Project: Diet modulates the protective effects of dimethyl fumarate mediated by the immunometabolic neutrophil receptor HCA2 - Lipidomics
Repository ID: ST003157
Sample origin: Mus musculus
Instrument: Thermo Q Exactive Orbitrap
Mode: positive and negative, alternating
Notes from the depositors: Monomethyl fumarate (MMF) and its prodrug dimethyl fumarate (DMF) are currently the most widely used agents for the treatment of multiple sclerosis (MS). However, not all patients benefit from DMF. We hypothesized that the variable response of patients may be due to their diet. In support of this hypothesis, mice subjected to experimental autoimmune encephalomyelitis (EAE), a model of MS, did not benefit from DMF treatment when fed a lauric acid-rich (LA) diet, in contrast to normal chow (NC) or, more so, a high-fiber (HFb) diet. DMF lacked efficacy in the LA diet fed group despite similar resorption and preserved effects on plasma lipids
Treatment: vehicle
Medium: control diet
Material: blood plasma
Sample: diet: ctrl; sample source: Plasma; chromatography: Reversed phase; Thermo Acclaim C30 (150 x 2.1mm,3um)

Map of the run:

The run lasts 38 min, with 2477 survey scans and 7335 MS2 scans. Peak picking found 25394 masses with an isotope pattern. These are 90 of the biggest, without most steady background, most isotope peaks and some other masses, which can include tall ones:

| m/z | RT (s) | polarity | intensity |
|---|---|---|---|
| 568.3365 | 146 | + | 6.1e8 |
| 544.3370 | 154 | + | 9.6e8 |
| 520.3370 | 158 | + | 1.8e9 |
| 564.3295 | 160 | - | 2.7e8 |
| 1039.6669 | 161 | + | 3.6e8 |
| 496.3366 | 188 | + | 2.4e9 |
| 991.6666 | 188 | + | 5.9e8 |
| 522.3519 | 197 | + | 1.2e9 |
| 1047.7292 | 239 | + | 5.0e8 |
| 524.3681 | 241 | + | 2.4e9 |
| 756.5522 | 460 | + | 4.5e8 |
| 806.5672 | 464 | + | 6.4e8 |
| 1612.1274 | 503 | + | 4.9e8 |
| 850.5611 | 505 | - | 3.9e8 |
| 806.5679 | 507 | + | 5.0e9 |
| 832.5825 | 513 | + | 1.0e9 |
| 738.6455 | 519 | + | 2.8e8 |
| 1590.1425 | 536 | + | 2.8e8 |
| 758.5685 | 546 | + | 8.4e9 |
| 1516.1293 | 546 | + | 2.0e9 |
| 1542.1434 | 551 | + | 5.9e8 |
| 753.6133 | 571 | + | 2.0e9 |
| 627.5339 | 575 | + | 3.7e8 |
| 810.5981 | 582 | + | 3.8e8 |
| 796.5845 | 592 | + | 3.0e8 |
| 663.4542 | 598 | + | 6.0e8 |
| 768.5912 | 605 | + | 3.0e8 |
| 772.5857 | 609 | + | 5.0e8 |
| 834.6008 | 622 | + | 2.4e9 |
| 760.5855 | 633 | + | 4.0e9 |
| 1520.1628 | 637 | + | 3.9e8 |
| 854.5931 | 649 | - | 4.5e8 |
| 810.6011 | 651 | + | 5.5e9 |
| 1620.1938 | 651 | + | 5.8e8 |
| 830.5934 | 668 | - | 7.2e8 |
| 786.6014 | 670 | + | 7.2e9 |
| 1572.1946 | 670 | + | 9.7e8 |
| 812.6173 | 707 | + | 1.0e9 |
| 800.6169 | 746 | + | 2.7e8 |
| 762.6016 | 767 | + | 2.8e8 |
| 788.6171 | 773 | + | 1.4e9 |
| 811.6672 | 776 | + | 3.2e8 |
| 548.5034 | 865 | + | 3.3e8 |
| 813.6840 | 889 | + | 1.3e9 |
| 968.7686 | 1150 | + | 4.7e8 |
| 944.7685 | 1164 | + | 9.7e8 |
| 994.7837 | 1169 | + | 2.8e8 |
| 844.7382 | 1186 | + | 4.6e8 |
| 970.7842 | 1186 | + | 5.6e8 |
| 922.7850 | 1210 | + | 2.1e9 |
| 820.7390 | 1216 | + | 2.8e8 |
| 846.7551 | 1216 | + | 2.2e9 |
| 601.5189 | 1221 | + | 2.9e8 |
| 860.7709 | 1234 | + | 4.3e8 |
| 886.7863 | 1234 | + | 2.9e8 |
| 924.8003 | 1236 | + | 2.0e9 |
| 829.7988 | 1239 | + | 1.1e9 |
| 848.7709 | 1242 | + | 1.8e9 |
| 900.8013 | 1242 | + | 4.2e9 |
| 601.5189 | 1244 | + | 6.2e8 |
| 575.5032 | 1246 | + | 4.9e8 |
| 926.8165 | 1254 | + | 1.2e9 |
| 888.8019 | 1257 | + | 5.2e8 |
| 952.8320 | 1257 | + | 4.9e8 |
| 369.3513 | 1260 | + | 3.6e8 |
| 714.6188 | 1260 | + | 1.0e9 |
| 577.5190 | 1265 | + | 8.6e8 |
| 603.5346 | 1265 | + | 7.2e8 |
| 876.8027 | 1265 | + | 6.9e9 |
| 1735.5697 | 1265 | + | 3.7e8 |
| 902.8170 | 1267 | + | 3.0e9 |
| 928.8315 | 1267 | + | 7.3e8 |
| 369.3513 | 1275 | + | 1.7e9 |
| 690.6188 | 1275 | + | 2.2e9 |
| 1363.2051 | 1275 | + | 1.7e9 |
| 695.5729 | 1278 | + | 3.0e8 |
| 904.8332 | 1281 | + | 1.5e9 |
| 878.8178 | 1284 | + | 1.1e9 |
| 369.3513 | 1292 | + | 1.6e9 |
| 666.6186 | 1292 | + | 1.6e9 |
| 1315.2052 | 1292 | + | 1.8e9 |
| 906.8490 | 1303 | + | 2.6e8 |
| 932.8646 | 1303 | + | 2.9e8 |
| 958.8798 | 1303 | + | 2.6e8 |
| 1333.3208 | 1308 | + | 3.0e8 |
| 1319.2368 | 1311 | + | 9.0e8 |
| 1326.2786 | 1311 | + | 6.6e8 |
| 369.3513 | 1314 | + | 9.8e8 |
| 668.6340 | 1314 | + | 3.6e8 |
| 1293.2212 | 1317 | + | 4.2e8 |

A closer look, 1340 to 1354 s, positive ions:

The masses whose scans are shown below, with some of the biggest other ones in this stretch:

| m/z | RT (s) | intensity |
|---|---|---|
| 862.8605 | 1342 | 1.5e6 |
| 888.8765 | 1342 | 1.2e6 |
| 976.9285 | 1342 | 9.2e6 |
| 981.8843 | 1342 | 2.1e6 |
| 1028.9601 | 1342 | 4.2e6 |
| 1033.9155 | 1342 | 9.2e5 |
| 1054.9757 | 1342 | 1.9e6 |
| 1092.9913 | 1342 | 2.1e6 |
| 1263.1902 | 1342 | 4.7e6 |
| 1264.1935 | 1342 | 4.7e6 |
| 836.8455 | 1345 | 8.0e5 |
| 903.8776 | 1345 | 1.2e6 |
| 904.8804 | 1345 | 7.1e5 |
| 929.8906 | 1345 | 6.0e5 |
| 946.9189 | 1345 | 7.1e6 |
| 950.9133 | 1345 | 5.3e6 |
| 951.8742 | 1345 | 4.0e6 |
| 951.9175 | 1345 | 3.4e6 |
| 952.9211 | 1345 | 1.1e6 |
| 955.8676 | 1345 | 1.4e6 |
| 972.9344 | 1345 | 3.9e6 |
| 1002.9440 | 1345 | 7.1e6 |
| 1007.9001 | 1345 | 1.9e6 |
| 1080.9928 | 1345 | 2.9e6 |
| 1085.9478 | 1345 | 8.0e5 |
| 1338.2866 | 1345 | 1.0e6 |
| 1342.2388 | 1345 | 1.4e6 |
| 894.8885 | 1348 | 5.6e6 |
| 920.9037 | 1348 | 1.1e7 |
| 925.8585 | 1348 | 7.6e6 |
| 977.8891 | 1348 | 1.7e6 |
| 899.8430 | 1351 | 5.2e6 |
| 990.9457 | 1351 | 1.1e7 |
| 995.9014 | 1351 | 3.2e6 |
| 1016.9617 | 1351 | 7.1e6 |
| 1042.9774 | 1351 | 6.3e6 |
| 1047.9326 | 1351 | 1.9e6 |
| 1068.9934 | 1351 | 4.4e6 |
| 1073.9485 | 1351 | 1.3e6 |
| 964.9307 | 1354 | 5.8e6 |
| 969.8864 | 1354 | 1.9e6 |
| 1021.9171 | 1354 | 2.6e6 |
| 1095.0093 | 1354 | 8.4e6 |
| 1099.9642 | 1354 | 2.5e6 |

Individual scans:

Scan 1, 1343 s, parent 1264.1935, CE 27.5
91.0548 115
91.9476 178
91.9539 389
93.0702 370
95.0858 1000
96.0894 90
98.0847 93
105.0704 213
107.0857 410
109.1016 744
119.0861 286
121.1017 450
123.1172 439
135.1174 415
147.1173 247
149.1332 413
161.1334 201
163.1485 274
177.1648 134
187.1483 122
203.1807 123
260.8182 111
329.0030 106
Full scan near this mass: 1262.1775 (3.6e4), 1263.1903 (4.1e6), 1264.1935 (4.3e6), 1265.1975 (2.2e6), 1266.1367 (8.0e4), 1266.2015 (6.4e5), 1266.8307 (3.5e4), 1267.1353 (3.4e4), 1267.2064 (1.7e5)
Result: Low-mass fragments fit 163.1485 C12H19+, 161.1334 C12H17+, 149.1332 C11H17+, 147.1173 C11H15+, 135.1174 C10H15+, 123.1172 C9H15+, 121.1017 C9H13+, 119.0861 C9H11+, 109.1016 C8H13+, 107.0857 C8H11+, 105.0704 C8H9+, 95.0858 C7H11+, 93.0702 C7H9+, 91.0548 C7H7+.

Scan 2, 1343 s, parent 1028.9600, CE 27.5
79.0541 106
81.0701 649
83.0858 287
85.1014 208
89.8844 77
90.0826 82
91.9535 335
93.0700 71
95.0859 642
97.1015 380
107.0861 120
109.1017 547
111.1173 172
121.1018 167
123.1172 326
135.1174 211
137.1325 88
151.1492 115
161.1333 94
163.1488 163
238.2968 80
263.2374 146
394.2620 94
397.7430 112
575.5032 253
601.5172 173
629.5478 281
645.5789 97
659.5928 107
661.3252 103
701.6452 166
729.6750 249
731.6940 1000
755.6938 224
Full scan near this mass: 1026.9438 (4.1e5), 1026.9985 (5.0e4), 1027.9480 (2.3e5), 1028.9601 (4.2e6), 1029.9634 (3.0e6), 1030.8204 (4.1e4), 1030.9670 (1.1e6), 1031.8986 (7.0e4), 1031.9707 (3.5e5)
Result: C66H126NO6+; most likely C66H122O6 as [M+NH4]+. No structure assigned. Class: Glycerolipids.
Annotated peaks:
- 79.0541 C6H7+
- 81.0701 C6H9+
- 83.0858 C6H11+
- 85.1014 C6H13+
- 93.0700 C7H9+
- 95.0859 C7H11+
- 97.1015 C7H13+
- 107.0861 C8H11+
- 109.1017 C8H13+
- 111.1173 C8H15+
- 121.1018 C9H13+
- 123.1172 C9H15+
- 135.1174 C10H15+
- 137.1325 C10H17+
- 151.1492 C11H19+
- 161.1333 C12H17+
- 163.1488 C12H19+
- 263.2374 C18H31O+
- 394.2620 C22H36NO5+
- 575.5032 C37H67O4+
- 601.5172 C39H69O4+
- 629.5478 C41H73O4+
- 645.5789 C42H77O4+
- 701.6452 C46H85O4+
- 729.6750 C48H89O4+
- 731.6940 C48H91O4+
- 755.6938 C50H91O4+

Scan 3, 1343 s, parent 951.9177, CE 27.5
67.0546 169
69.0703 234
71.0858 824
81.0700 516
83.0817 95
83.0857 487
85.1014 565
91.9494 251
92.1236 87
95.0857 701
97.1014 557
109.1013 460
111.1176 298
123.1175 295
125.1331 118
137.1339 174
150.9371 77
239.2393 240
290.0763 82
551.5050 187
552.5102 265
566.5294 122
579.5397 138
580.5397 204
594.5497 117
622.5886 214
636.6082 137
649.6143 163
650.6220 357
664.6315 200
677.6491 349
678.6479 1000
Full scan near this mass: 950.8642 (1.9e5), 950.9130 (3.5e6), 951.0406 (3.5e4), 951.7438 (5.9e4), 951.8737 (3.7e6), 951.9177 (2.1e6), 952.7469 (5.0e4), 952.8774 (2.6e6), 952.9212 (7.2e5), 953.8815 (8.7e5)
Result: The ion is C60H120NO6+. Class: Glycerolipids. The selected precursor is its M+1 isotope peak. The spectrum may be mixed.

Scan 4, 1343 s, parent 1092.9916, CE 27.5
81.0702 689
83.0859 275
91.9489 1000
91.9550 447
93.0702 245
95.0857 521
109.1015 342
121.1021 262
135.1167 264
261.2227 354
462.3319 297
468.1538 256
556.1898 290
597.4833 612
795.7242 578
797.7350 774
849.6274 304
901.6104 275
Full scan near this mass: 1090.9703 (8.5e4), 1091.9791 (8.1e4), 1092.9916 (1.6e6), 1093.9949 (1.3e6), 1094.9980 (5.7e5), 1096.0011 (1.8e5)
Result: The ion is C71H130NO6+. Class: Glycerolipids.
Annotated peaks:
- 81.0702 C6H9+
- 83.0859 C6H11+
- 93.0702 C7H9+
- 95.0857 C7H11+
- 109.1015 C8H13+
- 121.1021 C9H13+
- 135.1167 C10H15+
- 261.2227 C18H29O+
- 795.7242 C53H95O4+
- 797.7350 C53H97O4+

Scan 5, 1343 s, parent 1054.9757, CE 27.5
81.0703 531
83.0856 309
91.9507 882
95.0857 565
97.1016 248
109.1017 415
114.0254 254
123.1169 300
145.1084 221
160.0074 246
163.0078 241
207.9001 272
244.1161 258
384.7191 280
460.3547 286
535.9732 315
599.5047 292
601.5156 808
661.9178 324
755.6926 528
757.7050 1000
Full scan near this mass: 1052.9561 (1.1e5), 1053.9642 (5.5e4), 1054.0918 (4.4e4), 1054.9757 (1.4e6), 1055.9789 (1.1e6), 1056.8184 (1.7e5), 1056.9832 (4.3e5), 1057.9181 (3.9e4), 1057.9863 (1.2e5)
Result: Tentative composition C68H128NO6+.
Annotated peaks:
- 81.0703 C6H9+
- 83.0856 C6H11+
- 95.0857 C7H11+
- 97.1016 C7H13+
- 109.1017 C8H13+
- 123.1169 C9H15+
- 460.3547 C29H48O4+•
- 599.5047 C39H67O4+
- 755.6926 C50H91O4+
- 757.7050 C50H93O4+

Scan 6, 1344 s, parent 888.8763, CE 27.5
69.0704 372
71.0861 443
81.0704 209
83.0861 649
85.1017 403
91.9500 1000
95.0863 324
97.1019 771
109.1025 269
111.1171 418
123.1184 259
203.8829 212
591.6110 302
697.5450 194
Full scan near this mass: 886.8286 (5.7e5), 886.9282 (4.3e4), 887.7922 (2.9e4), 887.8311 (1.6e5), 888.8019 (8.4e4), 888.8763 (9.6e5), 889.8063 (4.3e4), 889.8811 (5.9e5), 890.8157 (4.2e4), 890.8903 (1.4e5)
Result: Low-mass fragments fit 123.1184 C9H15+, 111.1171 C8H15+, 109.1025 C8H13+, 97.1019 C7H13+, 95.0863 C7H11+, 85.1017 C6H13+, 83.0861 C6H11+, 81.0704 C6H9+, 71.0861 C5H11+, 69.0704 C5H9+.

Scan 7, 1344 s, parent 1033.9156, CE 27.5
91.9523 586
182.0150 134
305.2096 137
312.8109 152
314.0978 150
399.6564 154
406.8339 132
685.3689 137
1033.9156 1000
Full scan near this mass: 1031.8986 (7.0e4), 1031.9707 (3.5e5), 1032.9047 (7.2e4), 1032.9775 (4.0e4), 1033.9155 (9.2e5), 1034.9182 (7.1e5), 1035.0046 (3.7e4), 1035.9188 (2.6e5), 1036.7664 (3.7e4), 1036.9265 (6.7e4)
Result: Appears at about the same time as scan 2, and the two masses fit one molecule, C66H122O6, as [M+NH4]+ there and [M+Na]+ here. That would make the ion C66H122NaO6+.

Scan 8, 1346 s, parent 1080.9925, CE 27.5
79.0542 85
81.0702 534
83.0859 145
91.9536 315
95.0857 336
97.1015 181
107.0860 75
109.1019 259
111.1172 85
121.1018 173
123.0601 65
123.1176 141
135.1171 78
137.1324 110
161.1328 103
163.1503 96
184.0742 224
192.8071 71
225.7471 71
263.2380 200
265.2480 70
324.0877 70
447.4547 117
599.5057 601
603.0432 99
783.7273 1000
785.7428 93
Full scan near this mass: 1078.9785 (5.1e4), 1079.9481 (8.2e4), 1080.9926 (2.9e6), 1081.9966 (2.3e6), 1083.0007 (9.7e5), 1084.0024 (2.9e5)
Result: Tentative composition C70H130NO6+.
Annotated peaks:
- 79.0542 C6H7+
- 81.0702 C6H9+
- 83.0859 C6H11+
- 95.0857 C7H11+
- 97.1015 C7H13+
- 107.0860 C8H11+
- 109.1019 C8H13+
- 111.1172 C8H15+
- 121.1018 C9H13+
- 123.1176 C9H15+
- 135.1171 C10H15+
- 137.1324 C10H17+
- 161.1328 C12H17+
- 263.2380 C18H31O+
- 447.4547 C31H59O+
- 599.5057 C39H67O4+
- 783.7273 C52H95O4+
- 785.7428 C52H97O4+

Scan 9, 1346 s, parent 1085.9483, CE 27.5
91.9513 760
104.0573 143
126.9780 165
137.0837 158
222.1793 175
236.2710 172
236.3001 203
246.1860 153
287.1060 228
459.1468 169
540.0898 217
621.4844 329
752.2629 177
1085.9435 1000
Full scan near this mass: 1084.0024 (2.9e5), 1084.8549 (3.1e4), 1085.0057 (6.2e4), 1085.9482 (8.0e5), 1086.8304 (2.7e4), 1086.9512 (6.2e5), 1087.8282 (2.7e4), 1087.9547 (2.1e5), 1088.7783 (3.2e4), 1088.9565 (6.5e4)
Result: The ion is C70H126NaO6+. This ion alone may not settle the call. Much of the strong signal is not assigned to this ion.

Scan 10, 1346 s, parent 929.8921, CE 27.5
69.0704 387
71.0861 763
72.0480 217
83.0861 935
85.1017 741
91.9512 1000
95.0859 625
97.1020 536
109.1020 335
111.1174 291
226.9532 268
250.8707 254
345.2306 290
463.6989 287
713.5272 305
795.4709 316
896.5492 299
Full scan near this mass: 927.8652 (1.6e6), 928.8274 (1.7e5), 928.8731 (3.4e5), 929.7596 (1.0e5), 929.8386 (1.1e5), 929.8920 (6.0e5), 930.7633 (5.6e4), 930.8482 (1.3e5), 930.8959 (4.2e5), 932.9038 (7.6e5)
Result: Low-mass fragments fit 111.1174 C8H15+, 109.1020 C8H13+, 97.1020 C7H13+, 95.0859 C7H11+, 85.1017 C6H13+, 83.0861 C6H11+, 71.0861 C5H11+, 69.0704 C5H9+.

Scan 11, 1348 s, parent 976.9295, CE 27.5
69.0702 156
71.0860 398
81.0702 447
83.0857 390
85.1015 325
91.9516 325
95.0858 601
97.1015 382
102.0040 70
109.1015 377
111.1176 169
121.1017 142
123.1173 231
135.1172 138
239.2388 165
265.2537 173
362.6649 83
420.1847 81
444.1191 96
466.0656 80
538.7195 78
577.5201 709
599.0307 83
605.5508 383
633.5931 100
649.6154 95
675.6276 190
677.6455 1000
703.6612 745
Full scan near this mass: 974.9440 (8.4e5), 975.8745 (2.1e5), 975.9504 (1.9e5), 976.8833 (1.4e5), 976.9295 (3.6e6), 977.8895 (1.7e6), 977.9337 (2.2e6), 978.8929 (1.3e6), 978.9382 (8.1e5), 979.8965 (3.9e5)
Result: Lipid: TG 59:1 (C62H118O6, [M+NH4]+). Only the total of carbons and double bonds is known.
Annotated peaks:
- 69.0702 C5H9+
- 71.0860 C5H11+
- 81.0702 C6H9+
- 83.0857 C6H11+
- 85.1015 C6H13+
- 95.0858 C7H11+
- 97.1015 C7H13+
- 109.1015 C8H13+
- 111.1176 C8H15+
- 121.1017 C9H13+
- 123.1173 C9H15+
- 135.1172 C10H15+
- 239.2388 C16H31O+
- 265.2537 C18H33O+
- 577.5201 C37H69O4+
- 605.5508 C39H73O4+
- 649.6154 C42H81O4+
- 675.6276 C44H83O4+
- 677.6455 C44H85O4+
- 703.6612 C46H87O4+

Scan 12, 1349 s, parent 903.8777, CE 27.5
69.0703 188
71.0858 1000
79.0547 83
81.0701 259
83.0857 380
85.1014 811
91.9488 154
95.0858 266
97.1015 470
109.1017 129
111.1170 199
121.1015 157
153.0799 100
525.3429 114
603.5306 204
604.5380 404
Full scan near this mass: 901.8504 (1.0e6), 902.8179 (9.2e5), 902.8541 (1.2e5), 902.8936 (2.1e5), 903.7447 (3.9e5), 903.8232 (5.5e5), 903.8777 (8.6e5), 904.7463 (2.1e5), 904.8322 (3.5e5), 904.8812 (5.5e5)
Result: Low-mass fragments fit 121.1015 C9H13+, 111.1170 C8H15+, 109.1017 C8H13+, 97.1015 C7H13+, 95.0858 C7H11+, 85.1014 C6H13+, 83.0857 C6H11+, 81.0701 C6H9+, 79.0547 C6H7+, 71.0858 C5H11+, 69.0703 C5H9+. The spectrum may be mixed.

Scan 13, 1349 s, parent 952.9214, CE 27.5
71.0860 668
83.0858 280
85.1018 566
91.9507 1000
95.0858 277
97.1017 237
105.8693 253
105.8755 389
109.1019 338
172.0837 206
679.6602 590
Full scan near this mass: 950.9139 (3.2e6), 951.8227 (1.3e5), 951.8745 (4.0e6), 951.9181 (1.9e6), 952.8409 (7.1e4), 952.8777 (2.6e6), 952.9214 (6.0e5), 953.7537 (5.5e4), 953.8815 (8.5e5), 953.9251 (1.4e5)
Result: Tentative composition C60H120NO6+. Class: Glycerolipids. The selected precursor is its M+2 isotope peak. The spectrum may be mixed.

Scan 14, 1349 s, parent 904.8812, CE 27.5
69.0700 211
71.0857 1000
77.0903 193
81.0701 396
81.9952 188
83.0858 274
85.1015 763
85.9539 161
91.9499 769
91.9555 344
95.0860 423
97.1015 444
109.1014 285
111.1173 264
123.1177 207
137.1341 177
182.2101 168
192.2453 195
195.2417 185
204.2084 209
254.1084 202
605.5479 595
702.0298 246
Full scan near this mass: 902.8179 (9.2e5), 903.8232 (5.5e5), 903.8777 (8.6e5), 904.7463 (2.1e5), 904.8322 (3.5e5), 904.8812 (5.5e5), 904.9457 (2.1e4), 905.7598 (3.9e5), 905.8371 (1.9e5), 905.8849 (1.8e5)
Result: Low-mass fragments fit 137.1341 C10H17+, 123.1177 C9H15+, 111.1173 C8H15+, 109.1014 C8H13+, 97.1015 C7H13+, 95.0860 C7H11+, 85.1015 C6H13+, 83.0858 C6H11+, 81.0701 C6H9+, 71.0857 C5H11+, 69.0700 C5H9+. The spectrum may be mixed.

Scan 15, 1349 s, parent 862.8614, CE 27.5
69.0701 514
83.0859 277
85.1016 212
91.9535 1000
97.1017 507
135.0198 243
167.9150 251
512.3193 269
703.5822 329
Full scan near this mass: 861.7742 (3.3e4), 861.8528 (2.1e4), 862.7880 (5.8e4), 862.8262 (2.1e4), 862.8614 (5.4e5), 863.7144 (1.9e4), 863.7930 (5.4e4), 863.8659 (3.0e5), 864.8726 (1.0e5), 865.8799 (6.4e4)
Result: Low-mass fragments fit 97.1017 C7H13+, 85.1016 C6H13+, 83.0859 C6H11+, 69.0701 C5H9+.

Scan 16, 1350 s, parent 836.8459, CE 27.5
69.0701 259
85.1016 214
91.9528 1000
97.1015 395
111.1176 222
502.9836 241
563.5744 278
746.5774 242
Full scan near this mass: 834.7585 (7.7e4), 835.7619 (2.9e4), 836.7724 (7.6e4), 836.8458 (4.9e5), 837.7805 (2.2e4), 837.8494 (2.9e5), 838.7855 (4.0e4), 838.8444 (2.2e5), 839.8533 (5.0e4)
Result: Low-mass fragments fit 111.1176 C8H15+, 97.1015 C7H13+, 85.1016 C6H13+, 69.0701 C5H9+.

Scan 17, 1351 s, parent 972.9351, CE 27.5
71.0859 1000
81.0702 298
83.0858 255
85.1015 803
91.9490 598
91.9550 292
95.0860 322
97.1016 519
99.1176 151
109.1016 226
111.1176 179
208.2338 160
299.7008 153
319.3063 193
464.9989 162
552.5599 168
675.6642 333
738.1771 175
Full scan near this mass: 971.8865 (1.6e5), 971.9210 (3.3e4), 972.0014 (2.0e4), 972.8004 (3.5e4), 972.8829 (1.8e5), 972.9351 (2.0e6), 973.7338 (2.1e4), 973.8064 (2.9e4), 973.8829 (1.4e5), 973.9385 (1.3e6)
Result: Low-mass fragments fit 111.1176 C8H15+, 109.1016 C8H13+, 99.1176 C7H15+, 97.1016 C7H13+, 95.0860 C7H11+, 85.1015 C6H13+, 83.0858 C6H11+, 81.0702 C6H9+, 71.0859 C5H11+.

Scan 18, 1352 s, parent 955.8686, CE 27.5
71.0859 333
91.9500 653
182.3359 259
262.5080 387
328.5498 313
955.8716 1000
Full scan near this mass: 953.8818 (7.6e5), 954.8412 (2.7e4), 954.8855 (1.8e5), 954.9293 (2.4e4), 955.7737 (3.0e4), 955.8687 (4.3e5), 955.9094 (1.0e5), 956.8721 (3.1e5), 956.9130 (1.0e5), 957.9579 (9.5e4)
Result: Tentative composition C60H116NaO6+. This ion alone may not settle the call. Much of the strong signal is not assigned to this ion.

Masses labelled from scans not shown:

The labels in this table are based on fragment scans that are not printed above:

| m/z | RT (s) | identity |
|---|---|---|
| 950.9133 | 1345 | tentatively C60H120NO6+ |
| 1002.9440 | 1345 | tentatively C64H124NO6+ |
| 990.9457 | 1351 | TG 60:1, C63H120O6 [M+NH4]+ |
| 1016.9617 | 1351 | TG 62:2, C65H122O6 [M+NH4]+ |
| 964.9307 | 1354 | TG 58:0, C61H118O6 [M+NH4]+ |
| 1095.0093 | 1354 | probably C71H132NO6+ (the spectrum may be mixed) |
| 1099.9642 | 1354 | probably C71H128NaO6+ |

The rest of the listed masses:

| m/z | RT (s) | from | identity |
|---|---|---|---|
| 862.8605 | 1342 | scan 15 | no label |
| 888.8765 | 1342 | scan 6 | no label |
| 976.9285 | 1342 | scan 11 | TG 59:1, C62H118O6 [M+NH4]+ |
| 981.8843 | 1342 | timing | probably [M+Na]+ of the molecule that gives 976.9285 (TG 59:1) |
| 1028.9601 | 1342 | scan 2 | probably C66H122O6 [M+NH4]+ |
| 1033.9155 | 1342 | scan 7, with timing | probably [M+Na]+ of the molecule that gives 1028.9601 (C66H122O6) |
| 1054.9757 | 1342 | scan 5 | tentatively C68H128NO6+ |
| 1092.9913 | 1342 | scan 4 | C71H130NO6+ |
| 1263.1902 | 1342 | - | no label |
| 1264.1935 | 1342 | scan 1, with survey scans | probably an isotope peak of 1263.1902 |
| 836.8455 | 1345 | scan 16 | no label |
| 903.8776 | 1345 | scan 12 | no label |
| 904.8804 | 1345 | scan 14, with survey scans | probably an isotope peak of 903.8776 |
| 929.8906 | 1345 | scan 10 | no label |
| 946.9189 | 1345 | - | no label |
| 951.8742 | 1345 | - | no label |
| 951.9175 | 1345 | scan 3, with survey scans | probably an isotope peak of 950.9133 |
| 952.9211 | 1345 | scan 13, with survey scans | probably an isotope peak of 950.9133 |
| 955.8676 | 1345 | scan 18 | tentatively C60H116NaO6+ (the spectrum may be mixed) |
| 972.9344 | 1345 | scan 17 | no label |
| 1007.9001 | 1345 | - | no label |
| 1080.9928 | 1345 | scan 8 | tentatively C70H130NO6+ |
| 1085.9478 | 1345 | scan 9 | probably C70H126NaO6+ (the spectrum may be mixed) |
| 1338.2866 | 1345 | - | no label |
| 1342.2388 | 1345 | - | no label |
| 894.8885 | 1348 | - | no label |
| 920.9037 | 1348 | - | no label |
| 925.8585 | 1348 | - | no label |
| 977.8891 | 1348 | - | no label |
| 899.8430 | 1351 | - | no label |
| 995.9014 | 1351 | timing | probably [M+Na]+ of the molecule that gives 990.9457 (TG 60:1) |
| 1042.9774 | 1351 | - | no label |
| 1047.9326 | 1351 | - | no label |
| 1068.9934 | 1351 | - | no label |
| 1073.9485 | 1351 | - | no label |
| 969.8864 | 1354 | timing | probably [M+Na]+ of the molecule that gives 964.9307 (TG 58:0) |
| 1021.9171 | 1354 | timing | probably [M+Na]+ of the molecule that gives 1016.9617 (TG 62:2) |

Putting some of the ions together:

- At 1342 s, 2 masses probably come from one molecule, TG 59:1 (C62H118O6): 976.9285 [M+NH4]+ and 981.8843 [M+Na]+.
- At 1342 s, 2 masses probably come from one molecule, C66H122O6: 1028.9601 [M+NH4]+ and 1033.9155 [M+Na]+.
- At 1351 s, 2 masses probably come from one molecule, TG 60:1 (C63H120O6): 990.9457 [M+NH4]+ and 995.9014 [M+Na]+.
- At 1351 s, 2 masses probably come from one molecule, TG 62:2 (C65H122O6): 1016.9617 [M+NH4]+ and 1021.9171 [M+Na]+.
- At 1354 s, 2 masses probably come from one molecule, TG 58:0 (C61H118O6): 964.9307 [M+NH4]+ and 969.8864 [M+Na]+.